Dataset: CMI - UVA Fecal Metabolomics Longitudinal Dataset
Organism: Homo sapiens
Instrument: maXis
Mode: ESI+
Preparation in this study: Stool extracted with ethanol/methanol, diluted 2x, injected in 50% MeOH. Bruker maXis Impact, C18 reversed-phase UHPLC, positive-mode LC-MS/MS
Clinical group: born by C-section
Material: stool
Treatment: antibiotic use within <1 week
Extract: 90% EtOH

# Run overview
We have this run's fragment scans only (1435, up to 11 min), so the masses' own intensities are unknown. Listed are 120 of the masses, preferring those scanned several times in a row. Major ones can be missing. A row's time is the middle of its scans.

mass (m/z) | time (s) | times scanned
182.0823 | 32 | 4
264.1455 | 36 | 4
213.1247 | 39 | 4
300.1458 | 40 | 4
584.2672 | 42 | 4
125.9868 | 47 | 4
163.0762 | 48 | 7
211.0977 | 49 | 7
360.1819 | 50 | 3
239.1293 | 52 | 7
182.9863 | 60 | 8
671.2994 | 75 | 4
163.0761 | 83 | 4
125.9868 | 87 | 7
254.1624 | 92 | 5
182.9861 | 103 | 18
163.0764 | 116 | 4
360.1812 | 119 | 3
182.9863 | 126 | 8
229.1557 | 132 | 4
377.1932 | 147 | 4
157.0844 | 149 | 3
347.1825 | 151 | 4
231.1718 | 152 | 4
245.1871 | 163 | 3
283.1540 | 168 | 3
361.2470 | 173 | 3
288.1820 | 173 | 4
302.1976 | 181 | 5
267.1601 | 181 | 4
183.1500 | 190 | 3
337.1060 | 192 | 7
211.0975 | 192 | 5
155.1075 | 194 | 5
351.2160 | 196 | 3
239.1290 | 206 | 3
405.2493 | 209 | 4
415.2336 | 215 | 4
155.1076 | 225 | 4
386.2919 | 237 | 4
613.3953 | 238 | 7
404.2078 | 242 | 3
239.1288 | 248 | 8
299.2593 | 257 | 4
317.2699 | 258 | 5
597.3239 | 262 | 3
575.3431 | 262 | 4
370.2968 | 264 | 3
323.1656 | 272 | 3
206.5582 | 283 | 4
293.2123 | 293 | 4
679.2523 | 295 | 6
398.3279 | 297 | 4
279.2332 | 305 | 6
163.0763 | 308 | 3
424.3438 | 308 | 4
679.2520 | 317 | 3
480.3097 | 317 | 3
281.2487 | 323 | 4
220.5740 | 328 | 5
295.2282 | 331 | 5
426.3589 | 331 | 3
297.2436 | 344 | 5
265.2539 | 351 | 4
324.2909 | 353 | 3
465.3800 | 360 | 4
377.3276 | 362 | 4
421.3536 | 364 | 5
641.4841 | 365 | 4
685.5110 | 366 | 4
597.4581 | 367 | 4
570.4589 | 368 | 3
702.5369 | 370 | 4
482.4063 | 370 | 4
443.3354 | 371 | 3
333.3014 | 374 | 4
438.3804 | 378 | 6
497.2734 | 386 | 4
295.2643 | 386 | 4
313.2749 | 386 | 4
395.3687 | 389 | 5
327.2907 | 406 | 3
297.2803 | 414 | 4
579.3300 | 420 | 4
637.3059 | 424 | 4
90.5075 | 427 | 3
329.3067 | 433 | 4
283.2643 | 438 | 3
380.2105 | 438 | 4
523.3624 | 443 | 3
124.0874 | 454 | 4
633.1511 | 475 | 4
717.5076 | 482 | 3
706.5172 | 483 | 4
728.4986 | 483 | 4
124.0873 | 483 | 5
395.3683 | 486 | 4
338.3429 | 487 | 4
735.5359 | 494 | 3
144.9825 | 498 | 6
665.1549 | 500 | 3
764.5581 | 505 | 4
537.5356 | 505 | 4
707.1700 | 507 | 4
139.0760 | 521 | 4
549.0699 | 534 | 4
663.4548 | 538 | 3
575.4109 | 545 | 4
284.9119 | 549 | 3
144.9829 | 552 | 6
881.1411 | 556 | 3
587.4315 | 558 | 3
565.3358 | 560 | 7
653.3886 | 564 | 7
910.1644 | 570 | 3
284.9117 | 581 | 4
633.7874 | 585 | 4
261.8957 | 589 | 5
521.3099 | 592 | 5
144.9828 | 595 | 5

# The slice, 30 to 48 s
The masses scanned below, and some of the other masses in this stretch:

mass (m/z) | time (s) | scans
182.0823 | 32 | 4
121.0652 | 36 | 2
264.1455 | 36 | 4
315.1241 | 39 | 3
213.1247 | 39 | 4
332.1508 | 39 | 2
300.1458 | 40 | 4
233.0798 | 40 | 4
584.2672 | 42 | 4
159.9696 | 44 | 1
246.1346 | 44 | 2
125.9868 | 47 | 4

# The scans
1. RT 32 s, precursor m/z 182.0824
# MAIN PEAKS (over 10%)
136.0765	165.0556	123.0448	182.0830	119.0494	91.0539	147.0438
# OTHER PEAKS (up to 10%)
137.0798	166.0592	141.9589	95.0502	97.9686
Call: The ion is C9H12NO3+. Estimated probability 1.00. Class: Carboxylic acids and derivatives.

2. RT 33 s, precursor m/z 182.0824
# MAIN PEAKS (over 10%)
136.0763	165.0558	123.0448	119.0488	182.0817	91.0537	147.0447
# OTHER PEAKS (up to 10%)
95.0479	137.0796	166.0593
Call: The ion is C9H12NO3+. Estimated probability 1.00. Class: Carboxylic acids and derivatives.

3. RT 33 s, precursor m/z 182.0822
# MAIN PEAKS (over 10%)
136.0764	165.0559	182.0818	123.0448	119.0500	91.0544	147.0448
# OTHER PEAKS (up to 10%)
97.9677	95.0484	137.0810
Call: C9H11NO3, seen as [M+H]+. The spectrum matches Tyrosine, NC(Cc1ccc(O)cc1)C(=O)O (MSI level 2). Compound class: Carboxylic acids and derivatives.

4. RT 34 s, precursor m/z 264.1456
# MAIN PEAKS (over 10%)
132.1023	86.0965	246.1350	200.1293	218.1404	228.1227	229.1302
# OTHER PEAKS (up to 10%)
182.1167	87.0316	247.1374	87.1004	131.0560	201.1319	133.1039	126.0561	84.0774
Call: Likely formula C11H21NO6 ([M+H]+, ion C11H22NO6+). Estimated probability 0.96. Class: Carboxylic acids and derivatives.
Ranked candidates for C11H21NO6 [M+H]+:
- CC(C)CC(NCC(=O)C(O)C(O)CO)C(=O)O, p=0.08
- CC(C)CC(NC1OC(CO)C(O)C1O)C(=O)O (in silico), p=0.03
- CC(C)CC(NC(=O)CC(O)C(O)CO)C(=O)O (in silico), p=0.03
- none of these, p=0.86

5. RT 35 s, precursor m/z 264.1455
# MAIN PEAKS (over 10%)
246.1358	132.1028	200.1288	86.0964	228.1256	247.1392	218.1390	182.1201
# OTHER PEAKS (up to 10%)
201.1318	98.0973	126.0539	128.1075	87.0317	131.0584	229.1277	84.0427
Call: Likely formula C11H21NO6 ([M+H]+, ion C11H22NO6+). Estimated probability 0.94. Class: Carboxylic acids and derivatives.
Ranked candidates for C11H21NO6 [M+H]+:
- CC(C)CC(NCC(=O)C(O)C(O)CO)C(=O)O, p=0.08
- CC(C)CC(NC1OC(CO)C(O)C1O)C(=O)O (in silico), p=0.03
- CC(C)CC(NC(=O)CC(O)C(O)CO)C(=O)O (in silico), p=0.03
- none of these, p=0.86

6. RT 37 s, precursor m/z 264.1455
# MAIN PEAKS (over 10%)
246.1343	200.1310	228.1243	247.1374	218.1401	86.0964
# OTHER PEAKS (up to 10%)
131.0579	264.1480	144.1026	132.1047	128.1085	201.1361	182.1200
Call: Likely formula C11H21NO6 ([M+H]+, ion C11H22NO6+). Estimated probability 0.97. Class: Carboxylic acids and derivatives.
Ranked candidates for C11H21NO6 [M+H]+:
- CC(C)CC(NCC(=O)C(O)C(O)CO)C(=O)O, p=0.19
- CC(C)CC(NCC1(O)OCC(O)C1O)C(=O)O (in silico), p=0.11
- CCC(C)C(NCC(=O)C(O)C(O)CO)C(=O)O, p=0.04
- none of these, p=0.66

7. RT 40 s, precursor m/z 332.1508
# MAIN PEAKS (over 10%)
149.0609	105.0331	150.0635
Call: C18H18O5, seen as [M+NH4]+; assigned to Diethylene glycol dibenzoate, O=C(OCCOCCOC(=O)c1ccccc1)c1ccccc1. Estimated probability 0.97. Class: Benzene and substituted derivatives.
Ranked candidates for C18H18O5 [M+NH4]+:
- Diethylene glycol dibenzoate, O=C(OCCOCCOC(=O)c1ccccc1)c1ccccc1, p=0.97
- none of these, p=0.03

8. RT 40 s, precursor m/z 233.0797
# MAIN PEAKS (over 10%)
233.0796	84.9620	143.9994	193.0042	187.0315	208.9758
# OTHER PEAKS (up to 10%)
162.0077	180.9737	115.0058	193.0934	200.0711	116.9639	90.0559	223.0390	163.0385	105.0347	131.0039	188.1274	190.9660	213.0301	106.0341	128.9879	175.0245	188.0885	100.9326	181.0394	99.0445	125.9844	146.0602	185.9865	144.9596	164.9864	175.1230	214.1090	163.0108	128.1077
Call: Tentative composition C11H14NaO4+. Another ion of the same compound would help confirm this.

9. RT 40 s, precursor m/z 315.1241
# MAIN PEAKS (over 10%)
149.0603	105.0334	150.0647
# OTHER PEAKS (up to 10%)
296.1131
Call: [M+H]+ of C18H18O5; best candidate, uncertain: Diethylene glycol dibenzoate, O=C(OCCOCCOC(=O)c1ccccc1)c1ccccc1. This scan alone may not settle the call. Estimated probability 0.56.
Ranked candidates for C18H18O5 [M+H]+:
- Diethylene glycol dibenzoate, O=C(OCCOCCOC(=O)c1ccccc1)c1ccccc1, p=0.56
- 2,2'-[Oxybis(2,1-ethanediyloxy)]dibenzaldehyde, O=Cc1ccccc1OCCOCCOc1ccccc1C=O, p=0.06
- none of these, p=0.38

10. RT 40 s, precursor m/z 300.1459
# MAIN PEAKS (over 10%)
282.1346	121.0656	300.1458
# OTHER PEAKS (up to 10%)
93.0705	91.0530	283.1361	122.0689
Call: Likely formula C14H21NO6 ([M+H]+, ion C14H22NO6+). Estimated probability 0.96.
Ranked candidates for C14H21NO6 [M+H]+:
- Oc1ccc(CCNCC2(O)OCC(O)C(O)C2O)cc1 (in silico), p=0.06
- OCC1OC(O)(CNCCc2ccc(O)cc2)C(O)C1O (in silico), p=0.05
- none of these, p=0.89

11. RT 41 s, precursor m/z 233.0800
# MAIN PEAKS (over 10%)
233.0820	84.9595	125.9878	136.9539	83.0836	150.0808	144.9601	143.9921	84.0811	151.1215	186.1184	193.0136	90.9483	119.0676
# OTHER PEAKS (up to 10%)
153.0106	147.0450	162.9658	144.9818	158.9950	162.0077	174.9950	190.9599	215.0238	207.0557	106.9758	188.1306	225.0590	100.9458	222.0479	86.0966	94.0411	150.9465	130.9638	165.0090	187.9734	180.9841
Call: Fragments with one fitting formula: 86.0966 C5H12N+, 84.0811 C5H10N+. Commonly read as 86.0966 (leucine or isoleucine immonium), 84.0811 (lysine or pipecolate immonium), though other structures fit.

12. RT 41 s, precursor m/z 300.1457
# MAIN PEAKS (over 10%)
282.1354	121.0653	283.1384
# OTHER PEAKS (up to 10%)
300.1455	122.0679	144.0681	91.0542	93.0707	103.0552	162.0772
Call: Likely formula C14H21NO6 ([M+H]+, ion C14H22NO6+). Estimated probability 0.97.
Ranked candidates for C14H21NO6 [M+H]+:
- Oc1ccc(CCNCC2(O)OCC(O)C(O)C2O)cc1 (in silico), p=0.06
- OCC1OC(O)(CNCCc2ccc(O)cc2)C(O)C1O (in silico), p=0.05
- none of these, p=0.89

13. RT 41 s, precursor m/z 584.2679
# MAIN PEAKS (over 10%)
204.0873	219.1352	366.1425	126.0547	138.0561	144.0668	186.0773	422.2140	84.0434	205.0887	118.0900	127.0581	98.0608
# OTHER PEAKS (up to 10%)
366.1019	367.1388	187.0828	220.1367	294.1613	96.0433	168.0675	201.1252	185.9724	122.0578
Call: Likely formula C23H41N3O14 ([M+H]+, ion C23H42N3O14+). Estimated probability 0.94.

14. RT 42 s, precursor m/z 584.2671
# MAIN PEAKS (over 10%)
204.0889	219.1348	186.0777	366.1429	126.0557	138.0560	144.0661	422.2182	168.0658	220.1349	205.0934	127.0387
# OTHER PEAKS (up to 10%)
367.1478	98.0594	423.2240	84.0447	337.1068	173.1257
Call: Likely formula C23H41N3O14 ([M+H]+, ion C23H42N3O14+). Estimated probability 0.95.

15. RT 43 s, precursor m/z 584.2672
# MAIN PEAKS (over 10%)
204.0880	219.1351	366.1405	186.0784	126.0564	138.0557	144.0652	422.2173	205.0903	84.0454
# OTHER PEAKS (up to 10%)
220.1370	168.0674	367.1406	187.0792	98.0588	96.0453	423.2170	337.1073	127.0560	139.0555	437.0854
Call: Likely formula C23H41N3O14 ([M+H]+, ion C23H42N3O14+). Estimated probability 0.95.

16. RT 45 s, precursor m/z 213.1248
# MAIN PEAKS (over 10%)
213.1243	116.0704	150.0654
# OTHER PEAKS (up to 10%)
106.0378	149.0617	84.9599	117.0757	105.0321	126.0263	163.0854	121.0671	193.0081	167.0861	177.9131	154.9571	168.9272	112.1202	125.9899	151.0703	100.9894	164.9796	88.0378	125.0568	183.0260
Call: Tentative composition C10H17N2O3+. Estimated probability 0.68.

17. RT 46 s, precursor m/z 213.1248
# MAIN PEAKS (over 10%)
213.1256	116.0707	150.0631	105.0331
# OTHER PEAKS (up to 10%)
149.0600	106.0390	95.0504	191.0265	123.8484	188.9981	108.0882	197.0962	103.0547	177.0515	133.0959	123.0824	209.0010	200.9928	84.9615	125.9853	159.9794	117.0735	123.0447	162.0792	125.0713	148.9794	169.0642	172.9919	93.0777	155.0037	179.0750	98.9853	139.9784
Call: Fragments with one fitting formula: 123.0447 C7H7O2+, 116.0707 C5H10NO2+, 103.0547 C8H7+.

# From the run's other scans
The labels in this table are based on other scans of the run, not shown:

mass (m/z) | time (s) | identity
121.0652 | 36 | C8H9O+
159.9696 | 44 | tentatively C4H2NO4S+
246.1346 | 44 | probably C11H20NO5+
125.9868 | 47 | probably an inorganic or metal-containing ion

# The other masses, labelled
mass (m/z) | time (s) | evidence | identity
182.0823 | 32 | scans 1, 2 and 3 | putatively Tyrosine, C9H11NO3 [M+H]+
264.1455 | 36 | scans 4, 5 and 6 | probably C11H21NO6 [M+H]+
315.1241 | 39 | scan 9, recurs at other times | tentatively Diethylene glycol dibenzoate, C18H18O5 [M+H]+, usually a lab contaminant (perhaps background, or a peak's tail)
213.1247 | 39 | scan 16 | tentatively C10H17N2O3+
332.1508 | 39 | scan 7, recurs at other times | Diethylene glycol dibenzoate, C18H18O5 [M+NH4]+, usually a lab contaminant (perhaps background, or a peak's tail)
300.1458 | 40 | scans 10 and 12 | probably C14H21NO6 [M+H]+
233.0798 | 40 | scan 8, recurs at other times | tentatively C11H14NaO4+ (perhaps background, or a peak's tail)
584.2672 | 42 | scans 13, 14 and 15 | probably C23H41N3O14 [M+H]+